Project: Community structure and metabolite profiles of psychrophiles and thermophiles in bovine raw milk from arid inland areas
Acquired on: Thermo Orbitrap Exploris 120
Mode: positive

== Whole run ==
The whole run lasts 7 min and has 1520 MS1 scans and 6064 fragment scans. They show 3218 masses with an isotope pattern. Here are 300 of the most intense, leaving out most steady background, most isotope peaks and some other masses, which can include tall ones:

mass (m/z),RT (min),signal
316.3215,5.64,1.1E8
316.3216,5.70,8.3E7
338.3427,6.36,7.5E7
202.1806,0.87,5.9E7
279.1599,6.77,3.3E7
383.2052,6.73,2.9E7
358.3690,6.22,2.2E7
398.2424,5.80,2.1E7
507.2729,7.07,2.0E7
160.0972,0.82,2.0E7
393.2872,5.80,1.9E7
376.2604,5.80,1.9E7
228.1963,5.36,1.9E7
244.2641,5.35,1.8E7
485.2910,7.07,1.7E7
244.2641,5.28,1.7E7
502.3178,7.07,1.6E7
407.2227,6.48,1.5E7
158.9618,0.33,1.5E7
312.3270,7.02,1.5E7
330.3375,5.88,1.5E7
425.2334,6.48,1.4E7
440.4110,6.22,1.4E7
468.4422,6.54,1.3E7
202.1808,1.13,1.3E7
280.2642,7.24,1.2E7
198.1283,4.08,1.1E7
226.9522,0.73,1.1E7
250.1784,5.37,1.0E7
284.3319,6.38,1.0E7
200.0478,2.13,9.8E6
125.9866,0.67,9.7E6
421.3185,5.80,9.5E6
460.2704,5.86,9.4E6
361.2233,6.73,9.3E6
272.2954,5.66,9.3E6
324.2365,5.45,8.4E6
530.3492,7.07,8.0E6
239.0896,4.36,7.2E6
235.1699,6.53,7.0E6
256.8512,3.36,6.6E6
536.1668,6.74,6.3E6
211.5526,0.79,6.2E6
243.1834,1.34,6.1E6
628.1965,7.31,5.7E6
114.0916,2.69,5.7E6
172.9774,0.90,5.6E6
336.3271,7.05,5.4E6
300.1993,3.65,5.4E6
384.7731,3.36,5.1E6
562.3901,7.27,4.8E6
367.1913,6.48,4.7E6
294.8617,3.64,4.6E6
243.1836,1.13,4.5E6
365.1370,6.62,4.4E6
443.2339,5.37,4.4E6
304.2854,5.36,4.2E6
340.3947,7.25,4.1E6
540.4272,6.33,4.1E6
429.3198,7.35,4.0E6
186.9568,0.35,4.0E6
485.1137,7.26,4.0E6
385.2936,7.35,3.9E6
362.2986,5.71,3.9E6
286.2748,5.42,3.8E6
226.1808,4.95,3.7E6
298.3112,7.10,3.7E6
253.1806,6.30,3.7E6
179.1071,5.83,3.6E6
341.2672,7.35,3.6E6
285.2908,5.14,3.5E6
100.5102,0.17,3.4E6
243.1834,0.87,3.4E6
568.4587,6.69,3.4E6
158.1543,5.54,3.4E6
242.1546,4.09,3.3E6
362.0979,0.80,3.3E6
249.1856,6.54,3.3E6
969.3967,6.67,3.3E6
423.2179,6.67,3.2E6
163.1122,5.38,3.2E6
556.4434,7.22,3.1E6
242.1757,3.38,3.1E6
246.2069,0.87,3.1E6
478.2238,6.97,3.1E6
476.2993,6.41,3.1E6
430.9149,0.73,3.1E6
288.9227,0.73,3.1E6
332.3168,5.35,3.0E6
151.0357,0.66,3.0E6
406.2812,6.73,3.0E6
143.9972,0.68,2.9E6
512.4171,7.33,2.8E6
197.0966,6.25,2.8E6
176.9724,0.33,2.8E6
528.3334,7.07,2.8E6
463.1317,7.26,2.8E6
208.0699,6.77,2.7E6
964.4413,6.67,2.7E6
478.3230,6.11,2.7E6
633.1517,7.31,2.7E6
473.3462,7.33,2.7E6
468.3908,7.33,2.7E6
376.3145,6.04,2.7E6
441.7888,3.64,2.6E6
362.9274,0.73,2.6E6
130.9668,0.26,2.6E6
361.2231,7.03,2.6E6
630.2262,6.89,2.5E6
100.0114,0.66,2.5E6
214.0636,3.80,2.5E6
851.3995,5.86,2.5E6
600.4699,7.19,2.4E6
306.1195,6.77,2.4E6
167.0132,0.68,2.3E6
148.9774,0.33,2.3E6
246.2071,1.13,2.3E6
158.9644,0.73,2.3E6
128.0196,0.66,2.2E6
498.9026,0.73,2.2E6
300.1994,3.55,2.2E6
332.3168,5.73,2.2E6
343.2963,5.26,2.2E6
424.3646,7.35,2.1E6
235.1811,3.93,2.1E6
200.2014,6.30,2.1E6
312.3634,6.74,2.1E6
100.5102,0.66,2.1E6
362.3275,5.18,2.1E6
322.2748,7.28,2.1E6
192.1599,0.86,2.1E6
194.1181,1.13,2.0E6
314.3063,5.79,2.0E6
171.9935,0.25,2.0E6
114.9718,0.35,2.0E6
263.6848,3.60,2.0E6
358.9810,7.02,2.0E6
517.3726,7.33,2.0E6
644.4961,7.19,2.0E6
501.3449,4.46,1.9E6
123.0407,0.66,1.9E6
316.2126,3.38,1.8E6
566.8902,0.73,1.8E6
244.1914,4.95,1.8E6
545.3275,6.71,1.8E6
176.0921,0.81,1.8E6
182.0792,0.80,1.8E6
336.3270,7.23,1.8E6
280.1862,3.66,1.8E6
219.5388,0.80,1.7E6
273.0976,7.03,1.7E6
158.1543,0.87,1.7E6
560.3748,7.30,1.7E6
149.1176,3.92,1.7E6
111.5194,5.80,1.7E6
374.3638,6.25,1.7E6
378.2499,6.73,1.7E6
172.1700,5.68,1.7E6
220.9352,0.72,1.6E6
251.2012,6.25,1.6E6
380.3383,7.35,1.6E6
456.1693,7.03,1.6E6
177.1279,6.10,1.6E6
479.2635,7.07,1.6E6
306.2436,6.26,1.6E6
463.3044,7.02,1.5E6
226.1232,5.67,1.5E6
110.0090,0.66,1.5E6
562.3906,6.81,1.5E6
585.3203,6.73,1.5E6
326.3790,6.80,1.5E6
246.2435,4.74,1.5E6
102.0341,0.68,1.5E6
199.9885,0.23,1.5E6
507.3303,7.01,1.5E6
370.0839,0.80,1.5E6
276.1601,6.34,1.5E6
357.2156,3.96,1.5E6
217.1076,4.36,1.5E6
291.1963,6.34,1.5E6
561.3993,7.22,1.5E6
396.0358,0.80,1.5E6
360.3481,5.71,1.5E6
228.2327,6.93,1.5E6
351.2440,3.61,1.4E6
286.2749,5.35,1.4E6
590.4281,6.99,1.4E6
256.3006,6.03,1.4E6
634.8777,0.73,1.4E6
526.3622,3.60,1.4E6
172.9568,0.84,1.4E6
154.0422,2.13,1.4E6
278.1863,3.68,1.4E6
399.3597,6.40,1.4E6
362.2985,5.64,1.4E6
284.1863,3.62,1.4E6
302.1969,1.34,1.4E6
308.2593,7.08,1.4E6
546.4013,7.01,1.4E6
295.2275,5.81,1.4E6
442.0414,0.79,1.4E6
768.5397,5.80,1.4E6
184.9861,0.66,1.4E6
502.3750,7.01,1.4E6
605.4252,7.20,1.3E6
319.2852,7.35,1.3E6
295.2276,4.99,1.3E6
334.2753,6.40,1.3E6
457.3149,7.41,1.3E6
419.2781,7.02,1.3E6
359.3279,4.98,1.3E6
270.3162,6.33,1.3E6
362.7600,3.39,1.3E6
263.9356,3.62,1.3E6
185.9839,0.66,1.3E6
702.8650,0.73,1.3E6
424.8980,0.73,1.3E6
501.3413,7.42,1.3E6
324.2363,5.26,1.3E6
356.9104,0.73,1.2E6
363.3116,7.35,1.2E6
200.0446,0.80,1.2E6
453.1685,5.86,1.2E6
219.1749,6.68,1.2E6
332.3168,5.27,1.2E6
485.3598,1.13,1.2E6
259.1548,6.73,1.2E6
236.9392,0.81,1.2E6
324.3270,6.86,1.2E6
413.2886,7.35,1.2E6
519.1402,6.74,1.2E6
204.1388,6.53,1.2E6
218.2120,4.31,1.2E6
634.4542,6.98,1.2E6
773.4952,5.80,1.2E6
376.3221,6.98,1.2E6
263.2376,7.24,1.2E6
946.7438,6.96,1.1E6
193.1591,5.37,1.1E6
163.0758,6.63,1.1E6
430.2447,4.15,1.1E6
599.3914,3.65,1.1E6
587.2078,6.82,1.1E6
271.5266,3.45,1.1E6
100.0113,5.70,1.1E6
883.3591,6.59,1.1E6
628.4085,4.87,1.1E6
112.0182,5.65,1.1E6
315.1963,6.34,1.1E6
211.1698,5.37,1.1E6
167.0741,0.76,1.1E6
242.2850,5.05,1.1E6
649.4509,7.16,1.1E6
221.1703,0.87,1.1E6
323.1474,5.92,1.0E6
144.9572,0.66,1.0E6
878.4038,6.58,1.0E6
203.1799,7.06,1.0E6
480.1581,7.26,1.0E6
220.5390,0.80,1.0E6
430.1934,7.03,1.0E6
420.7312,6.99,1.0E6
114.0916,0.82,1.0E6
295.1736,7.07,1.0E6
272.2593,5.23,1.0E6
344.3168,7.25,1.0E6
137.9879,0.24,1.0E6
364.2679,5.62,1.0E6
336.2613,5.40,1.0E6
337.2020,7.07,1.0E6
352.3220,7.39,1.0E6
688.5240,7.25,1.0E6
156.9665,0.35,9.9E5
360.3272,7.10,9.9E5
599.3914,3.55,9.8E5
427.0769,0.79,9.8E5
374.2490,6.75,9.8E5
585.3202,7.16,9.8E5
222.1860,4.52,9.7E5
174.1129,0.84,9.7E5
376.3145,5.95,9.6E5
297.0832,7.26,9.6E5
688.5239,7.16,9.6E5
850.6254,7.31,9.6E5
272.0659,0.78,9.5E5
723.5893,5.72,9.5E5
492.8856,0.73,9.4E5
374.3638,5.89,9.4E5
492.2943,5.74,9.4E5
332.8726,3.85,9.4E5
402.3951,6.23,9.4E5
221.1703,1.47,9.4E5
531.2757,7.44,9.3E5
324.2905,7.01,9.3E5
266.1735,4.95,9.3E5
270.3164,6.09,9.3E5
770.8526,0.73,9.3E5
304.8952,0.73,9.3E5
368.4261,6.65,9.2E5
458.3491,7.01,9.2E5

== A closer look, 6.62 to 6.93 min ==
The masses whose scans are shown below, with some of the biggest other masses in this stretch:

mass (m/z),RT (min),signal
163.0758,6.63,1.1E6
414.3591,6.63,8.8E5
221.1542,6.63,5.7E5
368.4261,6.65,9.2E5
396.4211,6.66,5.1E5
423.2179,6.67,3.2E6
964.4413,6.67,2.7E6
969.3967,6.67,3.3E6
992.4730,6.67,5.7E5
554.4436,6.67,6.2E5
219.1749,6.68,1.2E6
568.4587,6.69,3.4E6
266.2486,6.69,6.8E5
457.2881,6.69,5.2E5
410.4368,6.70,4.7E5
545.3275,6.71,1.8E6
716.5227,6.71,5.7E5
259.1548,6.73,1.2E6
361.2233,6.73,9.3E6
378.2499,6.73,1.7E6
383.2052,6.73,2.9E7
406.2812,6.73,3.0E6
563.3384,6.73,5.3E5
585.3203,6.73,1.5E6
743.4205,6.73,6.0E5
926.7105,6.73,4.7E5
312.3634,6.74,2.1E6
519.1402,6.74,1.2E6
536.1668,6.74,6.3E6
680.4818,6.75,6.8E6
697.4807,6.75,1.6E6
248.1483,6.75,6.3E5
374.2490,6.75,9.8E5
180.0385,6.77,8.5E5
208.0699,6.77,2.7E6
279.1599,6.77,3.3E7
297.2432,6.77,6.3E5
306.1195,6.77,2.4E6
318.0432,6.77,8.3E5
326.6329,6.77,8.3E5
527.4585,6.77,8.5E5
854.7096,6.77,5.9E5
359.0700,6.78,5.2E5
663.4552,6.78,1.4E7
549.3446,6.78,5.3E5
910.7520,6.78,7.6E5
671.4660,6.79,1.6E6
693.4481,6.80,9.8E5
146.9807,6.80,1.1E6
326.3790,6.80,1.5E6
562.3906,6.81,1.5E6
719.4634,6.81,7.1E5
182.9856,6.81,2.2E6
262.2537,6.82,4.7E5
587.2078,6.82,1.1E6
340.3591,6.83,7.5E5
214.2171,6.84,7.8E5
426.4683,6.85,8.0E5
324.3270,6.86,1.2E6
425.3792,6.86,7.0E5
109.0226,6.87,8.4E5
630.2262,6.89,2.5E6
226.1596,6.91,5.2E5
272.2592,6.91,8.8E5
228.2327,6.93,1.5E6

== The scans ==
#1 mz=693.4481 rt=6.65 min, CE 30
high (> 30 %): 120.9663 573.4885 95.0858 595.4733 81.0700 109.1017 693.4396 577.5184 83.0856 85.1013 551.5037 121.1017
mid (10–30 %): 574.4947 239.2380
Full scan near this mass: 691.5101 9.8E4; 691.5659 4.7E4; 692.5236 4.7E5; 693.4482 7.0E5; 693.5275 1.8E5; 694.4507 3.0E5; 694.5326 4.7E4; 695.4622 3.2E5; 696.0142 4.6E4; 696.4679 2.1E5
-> Low-mass fragments fit 121.1017 C9H13+, 109.1017 C8H13+, 95.0858 C7H11+, 85.1013 C6H13+, 83.0856 C6H11+, 81.0700 C6H9+. Formula: undetermined. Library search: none.

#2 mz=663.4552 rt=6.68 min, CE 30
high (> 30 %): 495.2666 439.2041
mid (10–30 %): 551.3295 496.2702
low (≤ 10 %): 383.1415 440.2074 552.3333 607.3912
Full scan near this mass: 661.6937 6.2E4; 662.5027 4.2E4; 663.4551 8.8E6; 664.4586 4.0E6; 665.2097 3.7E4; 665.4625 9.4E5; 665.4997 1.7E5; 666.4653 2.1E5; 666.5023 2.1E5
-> Likely Tris(2,4-di-tert-butylphenyl)phosphate, CC(C)(C)c1ccc(OP(=O)(Oc2ccc(C(C)(C)C)cc2C(C)(C)C)Oc2ccc(C(C)(C)C)cc2C(C)(C)C)c(C(C)(C)C)c1 (C42H63O4P, [M+H]+).
Ranked candidates for C42H63O4P [M+H]+: 0.83 Tris(2,4-di-tert-butylphenyl)phosphate, CC(C)(C)c1ccc(OP(=O)(Oc2ccc(C(C)(C)C)cc2C(C)(C)C)Oc2ccc(C(C)(C)C)cc2C(C)(C)C)c(C(C)(C)C)c1 | 0.17 something else
Peak assignments: 383.1415 C22H24O4P+ | 439.2041 C26H32O4P+ | 495.2666 C30H40O4P+ | 551.3295 C34H48O4P+

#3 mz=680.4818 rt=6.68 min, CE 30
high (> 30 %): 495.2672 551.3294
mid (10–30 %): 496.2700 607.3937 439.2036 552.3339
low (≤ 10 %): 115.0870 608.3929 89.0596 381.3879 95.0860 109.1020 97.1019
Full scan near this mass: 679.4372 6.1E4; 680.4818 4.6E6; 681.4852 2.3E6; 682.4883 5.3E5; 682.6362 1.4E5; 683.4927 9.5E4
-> Tentatively Tris(2,4-di-tert-butylphenyl)phosphate, CC(C)(C)c1ccc(OP(=O)(Oc2ccc(C(C)(C)C)cc2C(C)(C)C)Oc2ccc(C(C)(C)C)cc2C(C)(C)C)c(C(C)(C)C)c1 (C42H63O4P, [M+NH4]+). Class: Organic phosphoric acids and derivatives.
Ranked candidates for C42H63O4P [M+NH4]+: 0.61 Tris(2,4-di-tert-butylphenyl)phosphate, CC(C)(C)c1ccc(OP(=O)(Oc2ccc(C(C)(C)C)cc2C(C)(C)C)Oc2ccc(C(C)(C)C)cc2C(C)(C)C)c(C(C)(C)C)c1 | 0.39 something else
Peak assignments: 439.2036 C26H32O4P+ | 495.2672 C30H40O4P+ | 551.3294 C34H48O4P+ | 607.3937 C38H56O4P+ loss of C4H11N

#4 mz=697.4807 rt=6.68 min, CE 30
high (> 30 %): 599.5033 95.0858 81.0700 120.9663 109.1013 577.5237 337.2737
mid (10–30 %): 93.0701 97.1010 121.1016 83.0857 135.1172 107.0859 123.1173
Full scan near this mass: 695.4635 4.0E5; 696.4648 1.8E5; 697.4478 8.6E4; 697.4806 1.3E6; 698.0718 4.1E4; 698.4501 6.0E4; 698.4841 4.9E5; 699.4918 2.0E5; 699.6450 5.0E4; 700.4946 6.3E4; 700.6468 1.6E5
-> A weak lead: PA 36:4, C39H69O8P, [M+H]+. This scan alone may not settle the call.
Peak assignments: 81.0700 C6H9+ | 83.0857 C6H11+ | 93.0701 C7H9+ | 95.0858 C7H11+ | 97.1010 C7H13+ | 107.0859 C8H11+ | 109.1013 C8H13+ | 121.1016 C9H13+ | 123.1173 C9H15+ | 135.1172 C10H15+ | 337.2737 C21H37O3+ | 599.5033 C39H67O4+ loss of H3PO4

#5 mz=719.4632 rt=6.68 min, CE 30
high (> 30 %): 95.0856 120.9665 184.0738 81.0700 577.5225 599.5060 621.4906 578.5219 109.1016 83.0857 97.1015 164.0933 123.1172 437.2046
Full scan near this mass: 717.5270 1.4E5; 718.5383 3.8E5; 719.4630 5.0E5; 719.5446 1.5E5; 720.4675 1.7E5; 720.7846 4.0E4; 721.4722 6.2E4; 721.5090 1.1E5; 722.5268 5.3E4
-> Low-mass fragments fit 164.0933 C7H10N5+, 123.1172 C9H15+, 109.1016 C8H13+, 97.1015 C7H13+, 95.0856 C7H11+, 83.0857 C6H11+, 81.0700 C6H9+. Formula: undetermined. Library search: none.

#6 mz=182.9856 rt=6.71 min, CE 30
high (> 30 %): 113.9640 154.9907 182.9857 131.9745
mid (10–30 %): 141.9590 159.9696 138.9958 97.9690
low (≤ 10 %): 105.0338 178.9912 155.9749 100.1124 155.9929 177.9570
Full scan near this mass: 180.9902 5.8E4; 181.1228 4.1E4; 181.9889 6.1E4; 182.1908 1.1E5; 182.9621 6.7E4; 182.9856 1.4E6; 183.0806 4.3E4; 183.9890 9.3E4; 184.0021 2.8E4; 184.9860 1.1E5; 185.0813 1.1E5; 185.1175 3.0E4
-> Reads as inorganic or metal-containing ion.

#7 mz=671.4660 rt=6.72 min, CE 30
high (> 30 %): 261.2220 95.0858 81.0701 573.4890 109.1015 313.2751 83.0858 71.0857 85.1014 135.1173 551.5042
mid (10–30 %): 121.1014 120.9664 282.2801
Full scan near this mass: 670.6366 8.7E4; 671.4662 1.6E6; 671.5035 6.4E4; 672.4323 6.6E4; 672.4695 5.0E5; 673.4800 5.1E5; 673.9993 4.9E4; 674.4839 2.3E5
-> Likely formula C37H67O8P ([M+H]+, ion C37H68O8P+). Class: Glycerophospholipids.
Peak assignments: 71.0857 C5H11+ | 81.0701 C6H9+ | 83.0858 C6H11+ | 85.1014 C6H13+ | 95.0858 C7H11+ | 109.1015 C8H13+ | 121.1014 C9H13+ | 135.1173 C10H15+ | 261.2220 C18H29O+ | 313.2751 C19H37O3+ | 551.5042 C35H67O4+ | 573.4890 C37H65O4+ loss of H3PO4

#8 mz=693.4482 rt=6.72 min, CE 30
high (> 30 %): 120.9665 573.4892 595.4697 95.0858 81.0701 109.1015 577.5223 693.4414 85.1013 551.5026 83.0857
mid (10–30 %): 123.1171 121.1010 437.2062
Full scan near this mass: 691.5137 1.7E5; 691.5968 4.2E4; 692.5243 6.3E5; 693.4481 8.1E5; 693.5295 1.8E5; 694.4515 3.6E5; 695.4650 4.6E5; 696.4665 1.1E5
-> The ion is C37H67NaO8P+. Class: Glycerophospholipids.
Peak assignments: 81.0701 C6H9+ | 83.0857 C6H11+ | 85.1013 C6H13+ | 95.0858 C7H11+ | 109.1015 C8H13+ | 121.1010 C9H13+ | 123.1171 C9H15+ | 595.4697 C37H64NaO4+ loss of H3PO4 | 693.4414 C37H67NaO8P+ precursor

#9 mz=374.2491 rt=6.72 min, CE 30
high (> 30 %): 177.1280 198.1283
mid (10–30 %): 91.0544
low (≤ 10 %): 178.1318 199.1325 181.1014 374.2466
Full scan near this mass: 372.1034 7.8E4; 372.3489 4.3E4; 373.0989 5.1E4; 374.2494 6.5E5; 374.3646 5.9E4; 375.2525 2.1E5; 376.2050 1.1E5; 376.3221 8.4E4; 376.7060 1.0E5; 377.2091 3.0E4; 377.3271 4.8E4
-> Ion formula probably C26H32NO+.
Peak assignments: 91.0544 C7H7+ | 177.1280 C12H17O+ | 198.1283 C14H16N+ | 374.2466 C26H32NO+ precursor

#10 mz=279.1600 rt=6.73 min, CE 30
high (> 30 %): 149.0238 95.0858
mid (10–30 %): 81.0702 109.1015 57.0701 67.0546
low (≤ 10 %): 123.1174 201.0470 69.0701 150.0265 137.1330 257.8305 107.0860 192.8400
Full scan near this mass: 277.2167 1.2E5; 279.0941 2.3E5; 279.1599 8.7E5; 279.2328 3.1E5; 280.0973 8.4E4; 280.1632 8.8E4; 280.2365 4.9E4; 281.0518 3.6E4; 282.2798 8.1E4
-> [M+H]+ of C16H22O4. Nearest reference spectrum Dibutyl phthalate, CCCCOC(=O)c1ccccc1C(=O)OCCCC; the fit is partial, so an isomer is as likely.
Peak assignments: 57.0701 C4H9+ | 67.0546 C5H7+ | 69.0701 C5H9+ | 81.0702 C6H9+ | 95.0858 C7H11+ | 109.1015 C8H13+ | 123.1174 C9H15+ | 149.0238 C8H5O3+

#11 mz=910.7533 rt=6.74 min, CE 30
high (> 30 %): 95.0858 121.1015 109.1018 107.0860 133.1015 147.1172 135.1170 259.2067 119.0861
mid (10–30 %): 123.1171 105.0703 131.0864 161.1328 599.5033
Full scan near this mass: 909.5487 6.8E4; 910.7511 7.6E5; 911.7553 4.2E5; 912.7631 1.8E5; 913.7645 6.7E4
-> The ion is C57H100NO7+.
Peak assignments: 95.0858 C7H11+ | 105.0703 C8H9+ | 107.0860 C8H11+ | 109.1018 C8H13+ | 119.0861 C9H11+ | 121.1015 C9H13+ | 123.1171 C9H15+ | 131.0864 C10H11+ | 133.1015 C10H13+ | 135.1170 C10H15+ | 147.1172 C11H15+ | 161.1328 C12H17+ | 259.2067 C18H27O+ | 599.5033 C39H67O4+

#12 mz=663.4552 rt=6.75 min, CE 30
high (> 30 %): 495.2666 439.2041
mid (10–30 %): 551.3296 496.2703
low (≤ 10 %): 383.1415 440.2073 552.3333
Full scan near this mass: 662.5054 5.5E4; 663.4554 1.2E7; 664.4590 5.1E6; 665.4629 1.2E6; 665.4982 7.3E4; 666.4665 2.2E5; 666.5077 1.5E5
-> Likely Tris(2,4-di-tert-butylphenyl)phosphate, CC(C)(C)c1ccc(OP(=O)(Oc2ccc(C(C)(C)C)cc2C(C)(C)C)Oc2ccc(C(C)(C)C)cc2C(C)(C)C)c(C(C)(C)C)c1 (C42H63O4P, [M+H]+).
Ranked candidates for C42H63O4P [M+H]+: 0.83 Tris(2,4-di-tert-butylphenyl)phosphate, CC(C)(C)c1ccc(OP(=O)(Oc2ccc(C(C)(C)C)cc2C(C)(C)C)Oc2ccc(C(C)(C)C)cc2C(C)(C)C)c(C(C)(C)C)c1 | 0.17 something else
Peak assignments: 383.1415 C22H24O4P+ | 439.2041 C26H32O4P+ | 495.2666 C30H40O4P+ | 551.3296 C34H48O4P+

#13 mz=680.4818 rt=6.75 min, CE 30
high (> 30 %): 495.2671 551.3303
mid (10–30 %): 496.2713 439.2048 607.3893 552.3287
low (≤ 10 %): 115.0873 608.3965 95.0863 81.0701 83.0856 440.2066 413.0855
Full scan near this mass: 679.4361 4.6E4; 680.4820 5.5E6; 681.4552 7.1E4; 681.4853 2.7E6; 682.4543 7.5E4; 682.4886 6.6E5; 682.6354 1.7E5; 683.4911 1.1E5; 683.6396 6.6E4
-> [M+NH4]+ of C42H63O4P; a weak lead is Tris(2,4-di-tert-butylphenyl)phosphate, CC(C)(C)c1ccc(OP(=O)(Oc2ccc(C(C)(C)C)cc2C(C)(C)C)Oc2ccc(C(C)(C)C)cc2C(C)(C)C)c(C(C)(C)C)c1 or something close to it.
Ranked candidates for C42H63O4P [M+NH4]+: 0.43 Tris(2,4-di-tert-butylphenyl)phosphate, CC(C)(C)c1ccc(OP(=O)(Oc2ccc(C(C)(C)C)cc2C(C)(C)C)Oc2ccc(C(C)(C)C)cc2C(C)(C)C)c(C(C)(C)C)c1 | 0.05 tris(3,5-ditert-butylphenyl) phosphate, CC(C)(C)c1cc(OP(=O)(Oc2cc(C(C)(C)C)cc(C(C)(C)C)c2)Oc2cc(C(C)(C)C)cc(C(C)(C)C)c2)cc(C(C)(C)C)c1 | 0.52 something else
Peak assignments: 81.0701 C6H9+ | 95.0863 C7H11+ | 439.2048 C26H32O4P+ | 495.2671 C30H40O4P+ | 551.3303 C34H48O4P+

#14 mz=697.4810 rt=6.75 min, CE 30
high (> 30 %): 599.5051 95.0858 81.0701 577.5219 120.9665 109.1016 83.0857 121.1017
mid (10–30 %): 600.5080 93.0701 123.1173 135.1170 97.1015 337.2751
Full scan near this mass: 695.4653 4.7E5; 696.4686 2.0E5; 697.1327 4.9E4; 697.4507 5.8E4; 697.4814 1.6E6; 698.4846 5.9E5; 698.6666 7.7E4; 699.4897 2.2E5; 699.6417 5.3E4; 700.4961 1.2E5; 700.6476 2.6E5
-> A weak lead: PA 36:4, C39H69O8P, [M+H]+. This scan alone may not settle the call.
Peak assignments: 81.0701 C6H9+ | 83.0857 C6H11+ | 93.0701 C7H9+ | 95.0858 C7H11+ | 97.1015 C7H13+ | 109.1016 C8H13+ | 121.1017 C9H13+ | 123.1173 C9H15+ | 135.1170 C10H15+ | 337.2751 C21H37O3+ | 577.5219 C37H69O4+ | 599.5051 C39H67O4+ loss of H3PO4

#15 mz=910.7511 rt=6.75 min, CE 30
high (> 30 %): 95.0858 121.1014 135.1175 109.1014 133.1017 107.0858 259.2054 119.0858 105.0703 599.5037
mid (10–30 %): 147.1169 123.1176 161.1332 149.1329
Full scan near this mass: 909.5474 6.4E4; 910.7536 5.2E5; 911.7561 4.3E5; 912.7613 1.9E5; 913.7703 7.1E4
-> Ion formula probably C57H100NO7+.
Peak assignments: 95.0858 C7H11+ | 105.0703 C8H9+ | 107.0858 C8H11+ | 109.1014 C8H13+ | 119.0858 C9H11+ | 121.1014 C9H13+ | 123.1176 C9H15+ | 133.1017 C10H13+ | 135.1175 C10H15+ | 147.1169 C11H15+ | 149.1329 C11H17+ | 161.1332 C12H17+ | 259.2054 C18H27O+ | 599.5037 C39H67O4+

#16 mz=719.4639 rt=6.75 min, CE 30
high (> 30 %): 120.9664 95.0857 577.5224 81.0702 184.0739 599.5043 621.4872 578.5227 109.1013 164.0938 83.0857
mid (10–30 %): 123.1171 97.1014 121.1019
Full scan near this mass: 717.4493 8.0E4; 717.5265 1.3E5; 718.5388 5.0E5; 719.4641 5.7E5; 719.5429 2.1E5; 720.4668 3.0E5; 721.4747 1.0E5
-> Precursor loses H3PO4 to 621.4872. Low-mass fragments fit 164.0938 C7H10N5+, 123.1171 C9H15+, 121.1019 C9H13+, 109.1013 C8H13+, 97.1014 C7H13+, 95.0857 C7H11+, 83.0857 C6H11+, 81.0702 C6H9+. Formula: undetermined. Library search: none.

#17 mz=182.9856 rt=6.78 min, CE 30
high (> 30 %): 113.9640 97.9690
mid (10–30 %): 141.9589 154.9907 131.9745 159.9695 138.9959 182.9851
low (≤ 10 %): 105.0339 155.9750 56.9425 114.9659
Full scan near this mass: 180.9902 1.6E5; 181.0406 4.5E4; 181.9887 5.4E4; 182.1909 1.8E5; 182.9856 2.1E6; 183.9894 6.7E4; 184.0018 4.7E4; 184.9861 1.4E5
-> Reads as inorganic or metal-containing ion.

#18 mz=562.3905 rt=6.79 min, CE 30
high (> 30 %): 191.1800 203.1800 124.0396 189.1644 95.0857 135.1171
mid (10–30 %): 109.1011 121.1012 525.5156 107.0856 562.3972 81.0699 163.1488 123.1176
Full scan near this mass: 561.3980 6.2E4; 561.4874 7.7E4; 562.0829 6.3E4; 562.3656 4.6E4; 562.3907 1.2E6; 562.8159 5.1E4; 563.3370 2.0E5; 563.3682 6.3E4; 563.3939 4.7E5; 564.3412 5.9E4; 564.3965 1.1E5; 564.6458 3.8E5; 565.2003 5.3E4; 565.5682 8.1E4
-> Likely formula C36H51NO4 ([M+H]+, ion C36H52NO4+).
Ranked candidates for C36H51NO4 [M+H]+: 0.07 CC1(C)CCC2(C(=O)O)CCC3(C)C(=CCC4C5(C)CCC(OC(=O)c6cccnc6)C(C)(C)C5CCC43C)C2C1 | 0.05 CC1CCC2(C(=O)O)CCC3(C)C(=CCC4C5(C)CCC(OC(=O)c6cccnc6)C(C)(C)C5CCC43C)C2C1C | 0.05 C=C(C)C1CCC2(C(=O)O)CCC3(C)C(CCC4C5(C)CCC(OC(=O)c6cccnc6)C(C)(C)C5CCC43C)C12 | 0.83 something else
Peak assignments: 81.0699 C6H9+ | 95.0857 C7H11+ | 107.0856 C8H11+ | 109.1011 C8H13+ | 121.1012 C9H13+ | 123.1176 C9H15+ | 124.0396 C6H6NO2+ | 135.1171 C10H15+ | 163.1488 C12H19+ | 189.1644 C14H21+ | 191.1800 C14H23+ | 203.1800 C15H23+ | 562.3972 C36H52NO4+ precursor

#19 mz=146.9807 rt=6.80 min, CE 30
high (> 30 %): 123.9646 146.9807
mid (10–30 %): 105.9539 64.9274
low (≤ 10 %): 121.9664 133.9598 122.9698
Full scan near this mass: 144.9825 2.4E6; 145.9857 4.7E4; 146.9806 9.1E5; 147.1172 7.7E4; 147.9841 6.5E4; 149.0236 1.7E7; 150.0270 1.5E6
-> Probably not a sample metabolite as such: magnesium adduct ion, MgC2H4N2O2Cl+.

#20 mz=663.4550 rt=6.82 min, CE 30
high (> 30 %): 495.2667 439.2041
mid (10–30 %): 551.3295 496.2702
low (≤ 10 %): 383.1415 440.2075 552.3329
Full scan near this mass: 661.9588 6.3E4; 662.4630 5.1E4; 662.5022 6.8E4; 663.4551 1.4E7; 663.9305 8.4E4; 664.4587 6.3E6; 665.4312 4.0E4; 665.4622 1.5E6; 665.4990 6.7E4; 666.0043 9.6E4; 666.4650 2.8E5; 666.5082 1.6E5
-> Likely Tris(2,4-di-tert-butylphenyl)phosphate, CC(C)(C)c1ccc(OP(=O)(Oc2ccc(C(C)(C)C)cc2C(C)(C)C)Oc2ccc(C(C)(C)C)cc2C(C)(C)C)c(C(C)(C)C)c1 (C42H63O4P, [M+H]+).
Ranked candidates for C42H63O4P [M+H]+: 0.83 Tris(2,4-di-tert-butylphenyl)phosphate, CC(C)(C)c1ccc(OP(=O)(Oc2ccc(C(C)(C)C)cc2C(C)(C)C)Oc2ccc(C(C)(C)C)cc2C(C)(C)C)c(C(C)(C)C)c1 | 0.17 something else
Peak assignments: 383.1415 C22H24O4P+ | 439.2041 C26H32O4P+ | 495.2667 C30H40O4P+ | 551.3295 C34H48O4P+

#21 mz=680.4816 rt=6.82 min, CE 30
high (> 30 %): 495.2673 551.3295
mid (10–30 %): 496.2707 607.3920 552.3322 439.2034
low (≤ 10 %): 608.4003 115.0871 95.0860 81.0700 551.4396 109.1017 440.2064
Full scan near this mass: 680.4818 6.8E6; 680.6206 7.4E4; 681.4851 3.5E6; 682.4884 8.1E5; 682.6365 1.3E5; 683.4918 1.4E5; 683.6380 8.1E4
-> Tentatively Tris(2,4-di-tert-butylphenyl)phosphate, CC(C)(C)c1ccc(OP(=O)(Oc2ccc(C(C)(C)C)cc2C(C)(C)C)Oc2ccc(C(C)(C)C)cc2C(C)(C)C)c(C(C)(C)C)c1 (C42H63O4P, [M+NH4]+).
Ranked candidates for C42H63O4P [M+NH4]+: 0.61 Tris(2,4-di-tert-butylphenyl)phosphate, CC(C)(C)c1ccc(OP(=O)(Oc2ccc(C(C)(C)C)cc2C(C)(C)C)Oc2ccc(C(C)(C)C)cc2C(C)(C)C)c(C(C)(C)C)c1 | 0.39 something else
Peak assignments: 439.2034 C26H32O4P+ | 495.2673 C30H40O4P+ | 551.3295 C34H48O4P+ | 607.3920 C38H56O4P+ loss of C4H11N

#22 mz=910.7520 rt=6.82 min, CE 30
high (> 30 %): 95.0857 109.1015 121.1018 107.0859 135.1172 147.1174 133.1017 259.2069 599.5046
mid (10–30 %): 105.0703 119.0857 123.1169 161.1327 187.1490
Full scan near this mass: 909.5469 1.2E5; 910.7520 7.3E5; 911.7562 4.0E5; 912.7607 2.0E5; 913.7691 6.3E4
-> Ion formula probably C57H100NO7+.
Peak assignments: 95.0857 C7H11+ | 105.0703 C8H9+ | 107.0859 C8H11+ | 109.1015 C8H13+ | 119.0857 C9H11+ | 121.1018 C9H13+ | 123.1169 C9H15+ | 133.1017 C10H13+ | 135.1172 C10H15+ | 147.1174 C11H15+ | 161.1327 C12H17+ | 187.1490 C14H19+ | 259.2069 C18H27O+ | 599.5046 C39H67O4+

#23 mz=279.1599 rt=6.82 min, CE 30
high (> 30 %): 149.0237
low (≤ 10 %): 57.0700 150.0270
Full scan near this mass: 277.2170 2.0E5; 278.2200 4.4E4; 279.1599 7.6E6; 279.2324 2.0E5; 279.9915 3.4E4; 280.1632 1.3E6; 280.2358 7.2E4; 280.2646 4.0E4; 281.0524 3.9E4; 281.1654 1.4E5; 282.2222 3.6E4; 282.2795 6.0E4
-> [M+H]+ of C16H22O4; a weak lead is Dibutyl phthalate, CCCCOC(=O)c1ccccc1C(=O)OCCCC or something close to it. Class: Benzene and substituted derivatives.
Peak assignments: 57.0700 C4H9+ | 149.0237 C8H5O3+

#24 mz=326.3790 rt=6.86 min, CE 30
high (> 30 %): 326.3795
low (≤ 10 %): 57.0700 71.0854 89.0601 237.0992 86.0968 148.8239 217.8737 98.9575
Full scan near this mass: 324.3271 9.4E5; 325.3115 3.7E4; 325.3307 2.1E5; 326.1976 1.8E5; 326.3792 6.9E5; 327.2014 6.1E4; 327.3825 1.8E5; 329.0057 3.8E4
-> Ion formula probably C22H48N+. Class: Organonitrogen compounds.
Peak assignments: 57.0700 C4H9+ | 71.0854 C5H11+ | 86.0968 C5H12N+ | 326.3795 C22H48N+ precursor

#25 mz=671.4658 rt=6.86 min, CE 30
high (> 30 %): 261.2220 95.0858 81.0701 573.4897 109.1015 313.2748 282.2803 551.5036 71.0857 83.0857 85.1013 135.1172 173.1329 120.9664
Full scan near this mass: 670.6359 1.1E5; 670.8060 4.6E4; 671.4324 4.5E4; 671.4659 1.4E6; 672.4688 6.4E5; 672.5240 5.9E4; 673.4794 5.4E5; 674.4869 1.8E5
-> Likely formula C37H67O8P ([M+H]+, ion C37H68O8P+). Class: Glycerophospholipids.
Peak assignments: 71.0857 C5H11+ | 81.0701 C6H9+ | 83.0857 C6H11+ | 85.1013 C6H13+ | 95.0858 C7H11+ | 109.1015 C8H13+ | 135.1172 C10H15+ | 173.1329 C13H17+ | 261.2220 C18H29O+ | 313.2748 C19H37O3+ | 551.5036 C35H67O4+ | 573.4897 C37H65O4+ loss of H3PO4

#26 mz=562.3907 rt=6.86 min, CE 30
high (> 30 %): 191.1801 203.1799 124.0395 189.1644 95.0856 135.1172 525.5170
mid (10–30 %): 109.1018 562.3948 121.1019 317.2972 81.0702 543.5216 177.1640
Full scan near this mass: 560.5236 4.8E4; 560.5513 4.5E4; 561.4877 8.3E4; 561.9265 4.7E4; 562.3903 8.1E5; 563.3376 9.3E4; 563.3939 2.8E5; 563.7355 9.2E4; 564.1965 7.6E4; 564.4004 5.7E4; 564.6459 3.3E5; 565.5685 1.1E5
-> The ion is C36H52NO4+. Class: Prenol lipids.
Peak assignments: 81.0702 C6H9+ | 95.0856 C7H11+ | 109.1018 C8H13+ | 121.1019 C9H13+ | 124.0395 C6H6NO2+ | 135.1172 C10H15+ | 177.1640 C13H21+ | 189.1644 C14H21+ | 191.1801 C14H23+ | 203.1799 C15H23+ | 562.3948 C36H52NO4+ precursor

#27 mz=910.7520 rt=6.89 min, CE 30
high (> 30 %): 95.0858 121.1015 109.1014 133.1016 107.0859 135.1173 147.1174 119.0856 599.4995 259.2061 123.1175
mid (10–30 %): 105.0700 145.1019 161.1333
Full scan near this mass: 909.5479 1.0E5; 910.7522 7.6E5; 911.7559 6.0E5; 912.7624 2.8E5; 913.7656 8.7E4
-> Ion formula probably C57H100NO7+.
Peak assignments: 95.0858 C7H11+ | 105.0700 C8H9+ | 107.0859 C8H11+ | 109.1014 C8H13+ | 119.0856 C9H11+ | 121.1015 C9H13+ | 123.1175 C9H15+ | 133.1016 C10H13+ | 135.1173 C10H15+ | 145.1019 C11H13+ | 147.1174 C11H15+ | 161.1333 C12H17+ | 259.2061 C18H27O+

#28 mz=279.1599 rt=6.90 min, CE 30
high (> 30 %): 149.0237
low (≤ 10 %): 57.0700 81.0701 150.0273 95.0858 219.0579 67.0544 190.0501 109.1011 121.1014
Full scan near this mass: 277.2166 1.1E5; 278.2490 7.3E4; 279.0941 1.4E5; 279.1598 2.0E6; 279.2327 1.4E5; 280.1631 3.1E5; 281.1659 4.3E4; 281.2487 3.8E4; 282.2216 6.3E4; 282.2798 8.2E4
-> C16H22O4, [M+H]+: Dibutyl phthalate or an isomer (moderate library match). CCCCOC(=O)c1ccccc1C(=O)OCCCC The spectrum does not separate it from Diisobutyl phthalate (CC(C)COC(=O)c1ccccc1C(=O)OCC(C)C).
Peak assignments: 57.0700 C4H9+ | 67.0544 C5H7+ | 81.0701 C6H9+ | 95.0858 C7H11+ | 109.1011 C8H13+ | 121.1014 C9H13+ | 149.0237 C8H5O3+

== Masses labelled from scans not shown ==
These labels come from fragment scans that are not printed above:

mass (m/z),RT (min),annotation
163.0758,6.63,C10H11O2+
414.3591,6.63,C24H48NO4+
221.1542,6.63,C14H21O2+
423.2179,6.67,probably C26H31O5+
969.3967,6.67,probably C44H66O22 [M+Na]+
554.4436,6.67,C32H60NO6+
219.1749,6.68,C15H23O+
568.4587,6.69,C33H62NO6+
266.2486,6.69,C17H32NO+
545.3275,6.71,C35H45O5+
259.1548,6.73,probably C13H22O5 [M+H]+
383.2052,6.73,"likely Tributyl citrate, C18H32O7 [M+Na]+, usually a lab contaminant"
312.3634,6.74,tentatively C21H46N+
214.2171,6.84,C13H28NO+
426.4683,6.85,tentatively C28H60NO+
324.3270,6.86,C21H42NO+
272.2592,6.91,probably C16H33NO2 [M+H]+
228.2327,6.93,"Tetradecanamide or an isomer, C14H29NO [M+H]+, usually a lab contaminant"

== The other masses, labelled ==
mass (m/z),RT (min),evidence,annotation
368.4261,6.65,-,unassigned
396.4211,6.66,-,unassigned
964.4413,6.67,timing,probably [M+NH4]+ of the molecule that gives 969.3967 (C44H66O22)
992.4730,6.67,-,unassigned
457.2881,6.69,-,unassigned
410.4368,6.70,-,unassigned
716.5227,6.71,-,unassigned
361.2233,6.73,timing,"probably [M+H]+ of the molecule that gives 383.2052 (likely Tributyl citrate), usually a lab contaminant"
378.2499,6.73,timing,"probably [M+NH4]+ of the molecule that gives 383.2052 (likely Tributyl citrate), usually a lab contaminant"
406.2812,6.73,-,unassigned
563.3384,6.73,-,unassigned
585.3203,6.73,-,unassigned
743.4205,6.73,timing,"probably [2M+Na]+ of the molecule that gives 383.2052 (likely Tributyl citrate), usually a lab contaminant"
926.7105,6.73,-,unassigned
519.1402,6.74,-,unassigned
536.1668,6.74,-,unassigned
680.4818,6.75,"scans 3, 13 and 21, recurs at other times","tentatively Tris(2,4-di-tert-butylphenyl)phosphate, C42H63O4P [M+NH4]+, usually a lab contaminant (perhaps background, or a peak's tail)"
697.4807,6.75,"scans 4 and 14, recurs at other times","tentatively PA 36:4, C39H69O8P [M+H]+ (perhaps background, or a peak's tail)"
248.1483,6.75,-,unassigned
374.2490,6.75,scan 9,tentatively C26H32NO+
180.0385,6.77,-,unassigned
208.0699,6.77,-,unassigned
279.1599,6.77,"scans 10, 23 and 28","tentatively Dibutyl phthalate or an isomer, C16H22O4 [M+H]+, usually a lab contaminant"
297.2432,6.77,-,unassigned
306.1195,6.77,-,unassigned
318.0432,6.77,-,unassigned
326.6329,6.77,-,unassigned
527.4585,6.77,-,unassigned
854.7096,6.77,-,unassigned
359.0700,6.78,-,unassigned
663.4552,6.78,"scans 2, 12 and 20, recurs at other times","likely Tris(2,4-di-tert-butylphenyl)phosphate, C42H63O4P [M+H]+, usually a lab contaminant (perhaps background, or a peak's tail)"
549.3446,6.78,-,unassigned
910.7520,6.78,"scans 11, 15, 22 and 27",C57H100NO7+
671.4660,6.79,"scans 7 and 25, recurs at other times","probably C37H67O8P [M+H]+ (perhaps background, or a peak's tail)"
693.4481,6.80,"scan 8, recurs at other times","C37H67NaO8P+ (perhaps background, or a peak's tail)"
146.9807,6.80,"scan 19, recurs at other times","probably a magnesium adduct ion (perhaps background, or a peak's tail)"
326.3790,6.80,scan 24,tentatively C22H48N+
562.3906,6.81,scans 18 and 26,probably C36H51NO4 [M+H]+
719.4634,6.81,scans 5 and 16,unassigned
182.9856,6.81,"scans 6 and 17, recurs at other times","probably an inorganic or metal-containing ion (perhaps background, or a peak's tail)"
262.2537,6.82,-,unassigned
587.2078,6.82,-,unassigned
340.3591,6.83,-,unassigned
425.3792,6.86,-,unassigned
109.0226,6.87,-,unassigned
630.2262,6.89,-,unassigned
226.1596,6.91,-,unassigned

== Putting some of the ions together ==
- At 6.67 min, 2 masses probably come from one molecule, C44H66O22: 969.3967 [M+Na]+ and 964.4413 [M+NH4]+.
- At 6.73 min, 4 masses probably come from one molecule, likely Tributyl citrate (C18H32O7), usually a lab contaminant: 383.2052 [M+Na]+, 361.2233 [M+H]+, 378.2499 [M+NH4]+ and 743.4205 [2M+Na]+.